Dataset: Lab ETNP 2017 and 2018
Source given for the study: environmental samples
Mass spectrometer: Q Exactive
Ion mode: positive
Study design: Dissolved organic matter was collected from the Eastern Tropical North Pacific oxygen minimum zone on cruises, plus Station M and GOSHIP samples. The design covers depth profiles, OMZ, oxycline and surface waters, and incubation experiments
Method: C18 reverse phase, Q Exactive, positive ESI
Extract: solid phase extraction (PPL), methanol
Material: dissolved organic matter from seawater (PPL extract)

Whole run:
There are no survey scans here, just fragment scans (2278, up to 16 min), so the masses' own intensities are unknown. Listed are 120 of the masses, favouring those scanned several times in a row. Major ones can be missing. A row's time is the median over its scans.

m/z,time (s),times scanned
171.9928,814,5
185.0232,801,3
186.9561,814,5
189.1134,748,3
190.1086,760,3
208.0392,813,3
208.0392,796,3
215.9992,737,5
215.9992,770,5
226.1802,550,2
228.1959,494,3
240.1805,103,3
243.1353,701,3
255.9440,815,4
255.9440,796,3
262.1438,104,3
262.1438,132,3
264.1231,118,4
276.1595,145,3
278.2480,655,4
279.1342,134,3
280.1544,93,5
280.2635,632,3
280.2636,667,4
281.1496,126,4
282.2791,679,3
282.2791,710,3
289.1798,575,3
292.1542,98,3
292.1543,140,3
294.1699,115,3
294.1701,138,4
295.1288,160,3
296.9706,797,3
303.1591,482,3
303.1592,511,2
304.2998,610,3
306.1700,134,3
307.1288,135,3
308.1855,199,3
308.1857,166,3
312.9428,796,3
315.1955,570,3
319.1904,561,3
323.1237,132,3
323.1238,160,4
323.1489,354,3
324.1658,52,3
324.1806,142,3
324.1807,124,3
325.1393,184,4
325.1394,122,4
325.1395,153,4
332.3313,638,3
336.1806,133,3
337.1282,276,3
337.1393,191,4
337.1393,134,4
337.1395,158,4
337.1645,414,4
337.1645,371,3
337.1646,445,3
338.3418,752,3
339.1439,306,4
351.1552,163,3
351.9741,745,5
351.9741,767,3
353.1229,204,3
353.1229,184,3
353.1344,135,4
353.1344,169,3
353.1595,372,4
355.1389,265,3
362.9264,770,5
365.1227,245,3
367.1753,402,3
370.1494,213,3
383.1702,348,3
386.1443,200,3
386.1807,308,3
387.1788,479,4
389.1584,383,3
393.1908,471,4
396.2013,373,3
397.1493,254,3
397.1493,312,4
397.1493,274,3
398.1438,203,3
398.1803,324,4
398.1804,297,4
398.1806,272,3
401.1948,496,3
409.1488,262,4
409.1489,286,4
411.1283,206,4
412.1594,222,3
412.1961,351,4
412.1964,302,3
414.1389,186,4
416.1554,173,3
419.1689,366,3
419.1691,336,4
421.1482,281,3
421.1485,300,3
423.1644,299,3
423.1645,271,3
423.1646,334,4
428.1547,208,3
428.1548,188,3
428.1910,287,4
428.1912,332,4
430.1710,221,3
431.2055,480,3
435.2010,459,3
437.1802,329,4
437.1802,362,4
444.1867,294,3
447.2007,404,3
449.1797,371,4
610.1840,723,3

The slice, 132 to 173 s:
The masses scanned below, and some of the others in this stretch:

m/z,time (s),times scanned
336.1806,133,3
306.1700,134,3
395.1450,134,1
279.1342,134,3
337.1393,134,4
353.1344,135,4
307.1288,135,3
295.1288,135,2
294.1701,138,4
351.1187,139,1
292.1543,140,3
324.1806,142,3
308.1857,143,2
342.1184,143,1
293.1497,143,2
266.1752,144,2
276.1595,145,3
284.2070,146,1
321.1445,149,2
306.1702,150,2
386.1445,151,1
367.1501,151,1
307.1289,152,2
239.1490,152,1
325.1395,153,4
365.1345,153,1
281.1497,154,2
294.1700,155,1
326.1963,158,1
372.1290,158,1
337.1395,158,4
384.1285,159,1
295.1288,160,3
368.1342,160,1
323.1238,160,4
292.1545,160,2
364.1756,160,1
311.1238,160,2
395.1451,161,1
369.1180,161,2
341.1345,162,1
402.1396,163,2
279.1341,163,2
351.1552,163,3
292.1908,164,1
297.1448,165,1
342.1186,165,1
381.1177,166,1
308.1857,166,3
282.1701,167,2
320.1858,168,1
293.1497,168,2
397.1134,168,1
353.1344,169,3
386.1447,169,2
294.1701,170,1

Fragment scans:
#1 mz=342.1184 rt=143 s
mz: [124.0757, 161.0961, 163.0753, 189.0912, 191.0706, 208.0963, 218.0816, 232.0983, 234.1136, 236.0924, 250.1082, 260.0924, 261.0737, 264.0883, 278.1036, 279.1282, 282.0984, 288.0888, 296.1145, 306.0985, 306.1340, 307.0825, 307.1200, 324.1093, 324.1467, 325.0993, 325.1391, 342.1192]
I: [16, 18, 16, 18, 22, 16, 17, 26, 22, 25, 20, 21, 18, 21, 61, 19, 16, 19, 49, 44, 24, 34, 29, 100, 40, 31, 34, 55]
C15H20NO8+; most likely C15H19NO8 as [M+H]+. No structure assigned.

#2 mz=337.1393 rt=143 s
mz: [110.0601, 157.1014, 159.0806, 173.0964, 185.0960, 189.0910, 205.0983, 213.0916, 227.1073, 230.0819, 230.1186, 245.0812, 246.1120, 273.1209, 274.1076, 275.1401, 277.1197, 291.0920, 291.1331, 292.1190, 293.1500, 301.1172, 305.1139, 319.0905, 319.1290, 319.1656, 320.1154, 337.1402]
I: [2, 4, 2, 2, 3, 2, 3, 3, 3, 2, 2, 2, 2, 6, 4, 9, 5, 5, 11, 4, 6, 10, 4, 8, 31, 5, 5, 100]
Best ion formula, uncertain: C16H21N2O6+.
Annotated peaks:
337.1402 C16H21N2O6+ precursor
319.1290 C16H19N2O5+ loss of H2O
305.1139 C15H17N2O5+ loss of CH4O
293.1500 C15H21N2O4+ loss of CO2
292.1190 C15H18NO5+ loss of CH3NO
291.1331 C15H19N2O4+ loss of CH2O2
275.1401 C15H19N2O3+ loss of CH2O3
274.1076 C15H16NO4+ loss of CH5NO2
273.1209 C12H19NO6+•
246.1120 C14H16NO3+ loss of C2H5NO3
245.0812 C14H13O4+ loss of C2H8N2O2
230.1186 C14H16NO2+
230.0819 C13H12NO3+
227.1073 C15H15O2+
213.0916 C14H13O2+
205.0983 C11H13N2O2+
189.0910 C12H13O2+
185.0960 C13H13O+
173.0964 C12H13O+
159.0806 C11H11O+
157.1014 C12H13+
110.0601 C6H8NO+

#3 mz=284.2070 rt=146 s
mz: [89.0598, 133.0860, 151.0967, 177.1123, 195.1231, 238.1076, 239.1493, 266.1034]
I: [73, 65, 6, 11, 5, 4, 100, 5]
Tentatively 3,6,9,12,15-Pentaoxaheptadecan-1-ol, CCOCCOCCOCCOCCOCCO (C12H26O6, [M+NH4]+). Likely class: Organooxygen compounds.
Structure candidates for C12H26O6 [M+NH4]+, most likely first:
3,6,9,12,15-Pentaoxaheptadecan-1-ol, CCOCCOCCOCCOCCOCCO: 54%
none of these: 46%
Annotated peaks:
239.1493 C10H23O6+ loss of C2H7N
195.1231 C8H19O5+ loss of C4H11NO
151.0967 C6H15O4+
133.0860 C6H13O3+
89.0598 C4H9O2+

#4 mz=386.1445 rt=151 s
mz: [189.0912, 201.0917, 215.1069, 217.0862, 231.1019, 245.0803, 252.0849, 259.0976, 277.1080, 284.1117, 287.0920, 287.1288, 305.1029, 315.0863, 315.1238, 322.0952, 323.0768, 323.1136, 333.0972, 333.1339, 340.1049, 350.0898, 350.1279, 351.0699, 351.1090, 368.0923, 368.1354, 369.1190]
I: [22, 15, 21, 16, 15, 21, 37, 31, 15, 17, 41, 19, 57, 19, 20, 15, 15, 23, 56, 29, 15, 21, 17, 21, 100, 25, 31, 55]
Ion formula C17H24NO9+; adduct and structure open.
Annotated peaks:
369.1190 C17H21O9+ loss of NH3
368.1354 C17H22NO8+ loss of H2O
333.0972 C17H17O7+ loss of 2 H2O + NH3
323.1136 C16H19O7+ loss of CH5NO2
323.0768 C15H15O8+
315.0863 C17H15O6+
305.1029 C16H17O6+
287.0920 C16H15O5+
277.1080 C15H17O5+
259.0976 C15H15O4+
245.0803 C14H13O4+
231.1019 C14H15O3+
217.0862 C13H13O3+
215.1069 C14H15O2+
201.0917 C13H13O2+
189.0912 C12H13O2+

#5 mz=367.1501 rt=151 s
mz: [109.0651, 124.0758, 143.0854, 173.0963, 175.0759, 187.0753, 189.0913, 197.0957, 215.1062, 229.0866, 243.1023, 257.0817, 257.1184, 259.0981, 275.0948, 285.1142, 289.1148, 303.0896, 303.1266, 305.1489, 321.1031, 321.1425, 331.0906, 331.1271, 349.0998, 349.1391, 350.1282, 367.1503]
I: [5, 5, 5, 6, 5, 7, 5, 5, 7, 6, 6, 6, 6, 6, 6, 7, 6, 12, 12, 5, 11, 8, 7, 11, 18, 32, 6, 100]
Ion formula C17H23N2O7+; adduct and structure open. This scan alone may not settle the call.
Annotated peaks:
367.1503 C17H23N2O7+ precursor
349.1391 C17H21N2O6+ loss of H2O
305.1489 C16H21N2O4+ loss of CH2O3
289.1148 C12H19NO7+•
257.0817 C15H13O4+
243.1023 C15H15O3+
229.0866 C14H13O3+
215.1062 C14H15O2+
197.0957 C14H13O+
189.0913 C12H13O2+
187.0753 C12H11O2+
175.0759 C11H11O2+
173.0963 C12H13O+
143.0854 C11H11+
124.0758 C7H10NO+
109.0651 C7H9O+

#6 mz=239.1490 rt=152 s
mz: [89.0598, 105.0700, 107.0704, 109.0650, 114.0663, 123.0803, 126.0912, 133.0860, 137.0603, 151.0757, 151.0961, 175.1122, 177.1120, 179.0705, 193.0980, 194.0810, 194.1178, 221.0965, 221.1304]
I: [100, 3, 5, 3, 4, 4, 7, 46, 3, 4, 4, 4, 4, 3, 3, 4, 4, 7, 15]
Tentative formulas, best first: C10H23O6+, score 0.67. The first would be C10H22O6 as [M+H]+. Assuming C10H23O6+: assigned product ions: 177.1120 C8H17O4+, 133.0860 C6H13O3+, 107.0704 C4H11O3+, 89.0598 C4H9O2+. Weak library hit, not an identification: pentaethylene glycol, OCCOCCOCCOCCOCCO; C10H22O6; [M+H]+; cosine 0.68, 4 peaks.

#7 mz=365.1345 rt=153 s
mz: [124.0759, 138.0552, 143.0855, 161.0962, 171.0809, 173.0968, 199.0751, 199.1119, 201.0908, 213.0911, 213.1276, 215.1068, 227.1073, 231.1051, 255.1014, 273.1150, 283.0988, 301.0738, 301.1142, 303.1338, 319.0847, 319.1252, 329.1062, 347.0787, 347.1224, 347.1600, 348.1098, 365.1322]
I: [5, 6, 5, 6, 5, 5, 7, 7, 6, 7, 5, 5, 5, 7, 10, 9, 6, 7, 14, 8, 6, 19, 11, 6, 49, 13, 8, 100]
Low-mass fragments fit 143.0855 C11H11+, 138.0552 C7H8NO2+, 124.0759 C7H10NO+.

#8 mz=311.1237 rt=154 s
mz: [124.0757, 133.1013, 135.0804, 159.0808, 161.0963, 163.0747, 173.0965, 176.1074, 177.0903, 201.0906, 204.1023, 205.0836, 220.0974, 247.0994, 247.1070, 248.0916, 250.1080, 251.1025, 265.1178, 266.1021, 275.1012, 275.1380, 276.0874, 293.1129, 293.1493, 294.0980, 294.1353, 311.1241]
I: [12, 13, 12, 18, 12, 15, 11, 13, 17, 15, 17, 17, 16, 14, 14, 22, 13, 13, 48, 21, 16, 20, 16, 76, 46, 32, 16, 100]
C14H19N2O6+; most likely C14H18N2O6 as [M+H]+. No structure assigned.
Annotated peaks:
311.1241 C14H19N2O6+ precursor
294.0980 C14H16NO6+ loss of NH3
293.1129 C14H17N2O5+ loss of H2O
276.0874 C14H14NO5+ loss of H2O + NH3
266.1021 C13H16NO5+ loss of CH3NO
265.1178 C13H17N2O4+ loss of CH2O2
251.1025 C12H15N2O4+ loss of C2H4O2
250.1080 C13H16NO4+ loss of CH3NO2
248.0916 C13H14NO4+ loss of CH5NO2
247.1070 C13H15N2O3+ loss of CH2O2 + H2O
220.0974 C12H14NO3+ loss of C2H5NO3
204.1023 C12H14NO2+
201.0906 C13H13O2+
177.0903 C11H13O2+
176.1074 C11H14NO+
173.0965 C12H13O+
163.0747 C10H11O2+
161.0963 C11H13O+
159.0808 C11H11O+
135.0804 C9H11O+
133.1013 C10H13+
124.0757 C7H10NO+

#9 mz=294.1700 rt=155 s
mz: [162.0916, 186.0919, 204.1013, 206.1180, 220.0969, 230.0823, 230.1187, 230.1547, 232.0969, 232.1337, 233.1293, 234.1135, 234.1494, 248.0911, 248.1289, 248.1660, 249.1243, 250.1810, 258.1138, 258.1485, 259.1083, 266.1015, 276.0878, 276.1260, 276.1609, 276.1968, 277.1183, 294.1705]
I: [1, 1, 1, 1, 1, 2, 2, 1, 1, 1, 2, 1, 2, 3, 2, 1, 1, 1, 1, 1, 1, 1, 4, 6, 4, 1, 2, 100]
Best ion formula, uncertain: C16H24NO4+.

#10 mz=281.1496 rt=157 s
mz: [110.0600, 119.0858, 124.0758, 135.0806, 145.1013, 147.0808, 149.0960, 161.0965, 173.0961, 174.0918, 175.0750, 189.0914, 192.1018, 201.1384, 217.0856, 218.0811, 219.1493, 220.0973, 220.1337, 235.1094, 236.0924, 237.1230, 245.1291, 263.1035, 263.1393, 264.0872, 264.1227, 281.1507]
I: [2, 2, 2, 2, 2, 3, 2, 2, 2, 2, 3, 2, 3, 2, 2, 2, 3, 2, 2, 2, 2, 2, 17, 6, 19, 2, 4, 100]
Best ion formula, uncertain: C14H21N2O4+.
Annotated peaks:
281.1507 C14H21N2O4+ precursor
264.1227 C14H18NO4+ loss of NH3
263.1393 C14H19N2O3+ loss of H2O
245.1291 C14H17N2O2+ loss of 2 H2O
237.1230 C12H17N2O3+ loss of C2H4O
236.0924 C12H14NO4+ loss of C2H7N
220.1337 C13H18NO2+ loss of CH3NO2
220.0973 C12H14NO3+ loss of C2H7NO
219.1493 C13H19N2O+ loss of CH2O3
218.0811 C12H12NO3+
217.0856 C13H13O3+
201.1384 C13H17N2+ loss of CH4O4
192.1018 C11H14NO2+ loss of C3H7NO2
189.0914 C12H13O2+ loss of C2H8N2O2
175.0750 C11H11O2+
174.0918 C11H12NO+
173.0961 C12H13O+
161.0965 C11H13O+
149.0960 C10H13O+
147.0808 C10H11O+
145.1013 C11H13+
135.0806 C9H11O+
124.0758 C7H10NO+
119.0858 C9H11+
110.0600 C6H8NO+

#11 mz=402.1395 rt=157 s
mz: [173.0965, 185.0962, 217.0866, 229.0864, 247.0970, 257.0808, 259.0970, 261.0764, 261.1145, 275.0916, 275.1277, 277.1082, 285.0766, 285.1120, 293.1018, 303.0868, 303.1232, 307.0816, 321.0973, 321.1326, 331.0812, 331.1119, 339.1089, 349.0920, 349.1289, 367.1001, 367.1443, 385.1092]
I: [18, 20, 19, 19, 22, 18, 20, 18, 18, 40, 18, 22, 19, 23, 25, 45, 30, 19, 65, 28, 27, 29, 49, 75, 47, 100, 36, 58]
C17H24NO10+; most likely C17H20O10 as [M+NH4]+. No structure assigned.
Annotated peaks:
349.0920 C17H17O8+ loss of 2 H2O + NH3
331.0812 C17H15O7+
321.0973 C16H17O7+
307.0816 C15H15O7+
303.0868 C16H15O6+
293.1018 C15H17O6+
285.0766 C16H13O5+
277.1082 C15H17O5+
275.1277 C16H19O4+
275.0916 C15H15O5+
261.0764 C14H13O5+
259.0970 C15H15O4+
257.0808 C15H13O4+
247.0970 C14H15O4+
229.0864 C14H13O3+
217.0866 C13H13O3+
185.0962 C13H13O+
173.0965 C12H13O+

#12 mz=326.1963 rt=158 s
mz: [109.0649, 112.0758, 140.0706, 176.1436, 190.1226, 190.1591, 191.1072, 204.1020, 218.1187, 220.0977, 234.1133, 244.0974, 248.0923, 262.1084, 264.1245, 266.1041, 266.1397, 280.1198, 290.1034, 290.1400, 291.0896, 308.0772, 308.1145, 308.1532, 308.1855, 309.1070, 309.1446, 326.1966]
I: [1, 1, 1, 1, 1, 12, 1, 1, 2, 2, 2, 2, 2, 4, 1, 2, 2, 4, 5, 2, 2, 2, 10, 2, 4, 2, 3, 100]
Likely calcium adduct ion: CaC11H32N3O5+.

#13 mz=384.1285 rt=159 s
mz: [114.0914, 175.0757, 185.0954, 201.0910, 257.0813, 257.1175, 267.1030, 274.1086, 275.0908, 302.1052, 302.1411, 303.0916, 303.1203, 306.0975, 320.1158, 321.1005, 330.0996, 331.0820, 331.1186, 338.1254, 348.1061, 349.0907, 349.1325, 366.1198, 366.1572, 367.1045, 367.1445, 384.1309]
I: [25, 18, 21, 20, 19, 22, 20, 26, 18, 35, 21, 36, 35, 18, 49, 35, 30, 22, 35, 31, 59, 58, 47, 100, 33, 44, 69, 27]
Best ion formula, uncertain: C17H22NO9+. This scan alone may not settle the call.

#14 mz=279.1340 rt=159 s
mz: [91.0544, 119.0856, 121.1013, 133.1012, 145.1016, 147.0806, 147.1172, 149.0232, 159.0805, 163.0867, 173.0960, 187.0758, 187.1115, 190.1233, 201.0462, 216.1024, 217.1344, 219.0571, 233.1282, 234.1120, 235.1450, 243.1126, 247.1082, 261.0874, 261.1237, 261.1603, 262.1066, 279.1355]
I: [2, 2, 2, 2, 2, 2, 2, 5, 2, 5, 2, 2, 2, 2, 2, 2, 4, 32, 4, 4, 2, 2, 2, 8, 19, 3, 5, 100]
Ion formula C14H19N2O4+; adduct and structure open. This scan alone may not settle the call.
Annotated peaks:
279.1355 C14H19N2O4+ precursor
262.1066 C14H16NO4+ loss of NH3
261.1237 C14H17N2O3+ loss of H2O
247.1082 C13H15N2O3+ loss of CH4O
243.1126 C14H15N2O2+ loss of 2 H2O
235.1450 C13H19N2O2+ loss of CO2
234.1120 C13H16NO3+ loss of CH3NO
233.1282 C13H17N2O2+ loss of CH2O2
217.1344 C13H17N2O+ loss of CH2O3
216.1024 C13H14NO2+ loss of CH5NO2
190.1233 C12H16NO+ loss of C2H3NO3
187.1115 C13H15O+ loss of CH4N2O3
187.0758 C12H11O2+ loss of C2H8N2O2
173.0960 C12H13O+
163.0867 C9H11N2O+
159.0805 C11H11O+
149.0232 C8H5O3+
147.1172 C11H15+
147.0806 C10H11O+
145.1016 C11H13+
133.1012 C10H13+
121.1013 C9H13+
119.0856 C9H11+
91.0544 C7H7+

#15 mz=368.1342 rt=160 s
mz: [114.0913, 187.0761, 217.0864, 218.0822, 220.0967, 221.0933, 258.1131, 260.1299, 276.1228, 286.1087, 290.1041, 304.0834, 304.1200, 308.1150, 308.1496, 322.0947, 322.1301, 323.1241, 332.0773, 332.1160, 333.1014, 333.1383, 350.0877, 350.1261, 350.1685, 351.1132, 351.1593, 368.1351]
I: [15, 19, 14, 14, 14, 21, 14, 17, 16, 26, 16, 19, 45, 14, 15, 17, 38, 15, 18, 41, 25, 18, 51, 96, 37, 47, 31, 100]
Ion formula C17H22NO8+; adduct and structure open.

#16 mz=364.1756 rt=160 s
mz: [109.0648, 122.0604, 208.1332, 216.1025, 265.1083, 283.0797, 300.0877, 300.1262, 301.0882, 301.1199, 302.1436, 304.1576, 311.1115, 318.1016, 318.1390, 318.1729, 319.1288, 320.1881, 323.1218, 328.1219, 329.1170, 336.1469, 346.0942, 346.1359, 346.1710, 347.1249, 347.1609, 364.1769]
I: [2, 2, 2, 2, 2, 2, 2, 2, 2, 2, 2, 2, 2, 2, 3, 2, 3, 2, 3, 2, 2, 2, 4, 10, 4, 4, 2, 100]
Best ion formula, uncertain: C19H26NO6+.

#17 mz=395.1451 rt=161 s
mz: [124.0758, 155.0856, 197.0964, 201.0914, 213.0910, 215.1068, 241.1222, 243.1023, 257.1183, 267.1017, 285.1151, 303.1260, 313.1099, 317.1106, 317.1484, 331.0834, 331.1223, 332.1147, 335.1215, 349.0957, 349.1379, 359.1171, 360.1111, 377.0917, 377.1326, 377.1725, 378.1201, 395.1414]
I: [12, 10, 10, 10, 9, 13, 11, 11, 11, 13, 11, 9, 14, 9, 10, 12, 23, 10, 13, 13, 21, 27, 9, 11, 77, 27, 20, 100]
Low-mass fragments fit 155.0856 C12H11+, 124.0758 C7H10NO+.

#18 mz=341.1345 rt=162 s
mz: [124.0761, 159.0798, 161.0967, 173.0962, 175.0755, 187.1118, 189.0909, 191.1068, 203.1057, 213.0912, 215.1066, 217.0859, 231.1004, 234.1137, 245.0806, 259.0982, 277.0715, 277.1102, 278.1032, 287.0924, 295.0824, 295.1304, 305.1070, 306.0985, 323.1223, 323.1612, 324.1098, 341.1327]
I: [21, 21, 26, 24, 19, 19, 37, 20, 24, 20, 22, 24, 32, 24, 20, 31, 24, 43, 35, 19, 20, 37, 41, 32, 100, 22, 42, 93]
Ion formula C15H21N2O7+; adduct and structure open. This scan alone may not settle the call.
Annotated peaks:
341.1327 C15H21N2O7+ precursor
295.0824 C14H15O7+ loss of CH6N2
278.1032 C14H16NO5+ loss of CH5NO2
277.0715 C14H13O6+
245.0806 C14H13O4+
217.0859 C13H13O3+
215.1066 C14H15O2+
213.0912 C14H13O2+
191.1068 C12H15O2+
189.0909 C12H13O2+
187.1118 C13H15O+
175.0755 C11H11O2+
173.0962 C12H13O+
161.0967 C11H13O+
159.0798 C11H11O+
124.0761 C7H10NO+

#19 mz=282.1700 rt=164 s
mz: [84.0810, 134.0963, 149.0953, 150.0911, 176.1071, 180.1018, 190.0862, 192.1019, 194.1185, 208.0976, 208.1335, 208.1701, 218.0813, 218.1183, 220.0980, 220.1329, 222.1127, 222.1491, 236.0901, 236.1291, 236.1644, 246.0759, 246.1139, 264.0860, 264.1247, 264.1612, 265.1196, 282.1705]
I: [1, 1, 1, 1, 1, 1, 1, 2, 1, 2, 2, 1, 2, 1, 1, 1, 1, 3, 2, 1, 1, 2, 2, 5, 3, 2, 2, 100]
Best ion formula, uncertain: C15H24NO4+.
Annotated peaks:
282.1705 C15H24NO4+ precursor
236.1644 C14H22NO2+ loss of CH2O2
236.1291 C13H18NO3+ loss of C2H6O
222.1491 C13H20NO2+ loss of C2H4O2
222.1127 C12H16NO3+ loss of C3H8O
220.1329 C13H18NO2+ loss of C2H6O2
218.1183 C13H16NO2+
208.1701 C13H22NO+ loss of C2H2O3
208.1335 C12H18NO2+ loss of C3H6O2
208.0976 C11H14NO3+ loss of C4H10O
194.1185 C11H16NO2+ loss of C4H8O2
192.1019 C11H14NO2+ loss of C4H10O2
180.1018 C10H14NO2+
176.1071 C11H14NO+
150.0911 C9H12NO+
149.0953 C10H13O+
134.0963 C9H12N+
84.0810 C5H10N+

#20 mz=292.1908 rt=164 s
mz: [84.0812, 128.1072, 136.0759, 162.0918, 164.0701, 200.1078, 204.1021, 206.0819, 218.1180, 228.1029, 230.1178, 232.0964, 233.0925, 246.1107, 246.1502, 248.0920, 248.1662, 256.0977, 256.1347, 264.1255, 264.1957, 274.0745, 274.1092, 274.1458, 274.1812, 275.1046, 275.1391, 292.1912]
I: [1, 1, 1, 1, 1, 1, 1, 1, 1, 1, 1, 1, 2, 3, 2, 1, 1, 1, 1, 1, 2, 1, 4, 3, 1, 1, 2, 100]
Best ion formula, uncertain: C17H26NO3+. This scan alone may not settle the call.

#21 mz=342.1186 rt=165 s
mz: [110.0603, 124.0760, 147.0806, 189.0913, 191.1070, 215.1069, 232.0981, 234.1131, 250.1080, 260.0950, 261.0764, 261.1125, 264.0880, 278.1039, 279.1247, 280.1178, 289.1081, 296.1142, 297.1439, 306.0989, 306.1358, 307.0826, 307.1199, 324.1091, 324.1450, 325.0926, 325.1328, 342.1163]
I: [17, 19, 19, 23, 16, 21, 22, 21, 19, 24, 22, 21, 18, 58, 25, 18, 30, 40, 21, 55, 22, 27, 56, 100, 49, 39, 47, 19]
C15H20NO8+; most likely C15H19NO8 as [M+H]+. No structure assigned.

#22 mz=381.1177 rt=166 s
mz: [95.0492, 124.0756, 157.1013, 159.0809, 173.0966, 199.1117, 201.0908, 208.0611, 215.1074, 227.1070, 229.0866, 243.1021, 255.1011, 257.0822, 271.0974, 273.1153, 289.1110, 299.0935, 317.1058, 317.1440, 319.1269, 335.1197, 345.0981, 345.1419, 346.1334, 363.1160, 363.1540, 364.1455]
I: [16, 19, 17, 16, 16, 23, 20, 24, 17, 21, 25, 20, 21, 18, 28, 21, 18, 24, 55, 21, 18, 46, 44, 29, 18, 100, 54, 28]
Mass differences fit HCl to 345.1419. Low-mass fragments fit 157.1013 C12H13+, 124.0756 C7H10NO+, 95.0492 C6H7O+.

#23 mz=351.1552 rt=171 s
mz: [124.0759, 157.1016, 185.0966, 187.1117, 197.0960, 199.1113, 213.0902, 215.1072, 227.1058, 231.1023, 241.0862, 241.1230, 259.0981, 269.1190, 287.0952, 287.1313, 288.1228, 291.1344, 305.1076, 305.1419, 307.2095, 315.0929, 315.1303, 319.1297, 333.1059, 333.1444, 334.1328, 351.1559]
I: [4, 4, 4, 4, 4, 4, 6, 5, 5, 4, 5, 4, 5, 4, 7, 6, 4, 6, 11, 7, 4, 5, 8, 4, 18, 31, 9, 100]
Best ion formula, uncertain: C17H23N2O6+. This scan alone may not settle the call.
Structure candidates for C17H22N2O6 [M+H]+, most likely first:
NC1C2C(CC(=O)O)OCC=C3CN4CCC1(C(=O)C(=O)O)C4CC32: 10%
none of these: 90%
Annotated peaks:
351.1559 C17H23N2O6+ precursor
333.1444 C17H21N2O5+ loss of H2O
319.1297 C16H19N2O5+ loss of CH4O
291.1344 C15H19N2O4+ loss of C2H4O2
288.1228 C16H18NO4+ loss of CH5NO2
241.1230 C16H17O2+
241.0862 C15H13O3+
231.1023 C14H15O3+
227.1058 C15H15O2+
215.1072 C14H15O2+
213.0902 C14H13O2+
199.1113 C14H15O+
197.0960 C14H13O+
187.1117 C13H15O+
185.0966 C13H13O+
157.1016 C12H13+
124.0759 C7H10NO+

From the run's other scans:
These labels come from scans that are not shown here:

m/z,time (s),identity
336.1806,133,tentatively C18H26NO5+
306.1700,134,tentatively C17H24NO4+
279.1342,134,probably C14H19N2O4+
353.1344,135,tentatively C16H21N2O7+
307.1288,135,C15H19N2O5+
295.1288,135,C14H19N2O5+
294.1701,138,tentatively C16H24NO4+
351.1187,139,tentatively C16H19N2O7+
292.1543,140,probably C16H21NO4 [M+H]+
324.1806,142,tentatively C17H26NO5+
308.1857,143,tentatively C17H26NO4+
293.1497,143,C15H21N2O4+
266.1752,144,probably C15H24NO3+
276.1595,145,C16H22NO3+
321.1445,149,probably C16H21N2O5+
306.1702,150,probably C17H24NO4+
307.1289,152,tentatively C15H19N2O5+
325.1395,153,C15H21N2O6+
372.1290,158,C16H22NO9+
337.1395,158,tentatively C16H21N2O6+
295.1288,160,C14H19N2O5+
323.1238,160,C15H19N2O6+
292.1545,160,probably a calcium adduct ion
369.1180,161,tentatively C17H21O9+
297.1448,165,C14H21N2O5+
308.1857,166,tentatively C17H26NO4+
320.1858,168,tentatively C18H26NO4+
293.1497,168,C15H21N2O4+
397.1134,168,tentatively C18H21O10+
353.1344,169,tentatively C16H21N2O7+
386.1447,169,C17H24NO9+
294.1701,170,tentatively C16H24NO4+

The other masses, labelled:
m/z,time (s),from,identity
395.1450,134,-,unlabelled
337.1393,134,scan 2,tentatively C16H21N2O6+
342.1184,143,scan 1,probably C15H19NO8 [M+H]+
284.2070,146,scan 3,"tentatively 3,6,9,12,15-Pentaoxaheptadecan-1-ol, C12H26O6 [M+NH4]+, usually a lab contaminant"
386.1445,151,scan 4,C17H24NO9+
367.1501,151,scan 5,probably C17H23N2O7+
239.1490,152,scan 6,unlabelled
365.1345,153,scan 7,unlabelled
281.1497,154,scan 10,tentatively C14H21N2O4+
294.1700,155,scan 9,tentatively C16H24NO4+
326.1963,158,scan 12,probably a calcium adduct ion
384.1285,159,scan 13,tentatively C17H22NO9+
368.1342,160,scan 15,probably C17H22NO8+
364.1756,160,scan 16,tentatively C19H26NO6+
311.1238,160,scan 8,probably C14H18N2O6 [M+H]+
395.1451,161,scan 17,unlabelled
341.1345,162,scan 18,probably C15H21N2O7+
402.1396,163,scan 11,probably C17H20O10 [M+NH4]+
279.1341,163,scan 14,probably C14H19N2O4+
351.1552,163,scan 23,tentatively C17H23N2O6+
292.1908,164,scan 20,tentatively C17H26NO3+
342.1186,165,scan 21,probably C15H19NO8 [M+H]+
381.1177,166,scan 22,unlabelled
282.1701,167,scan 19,tentatively C15H24NO4+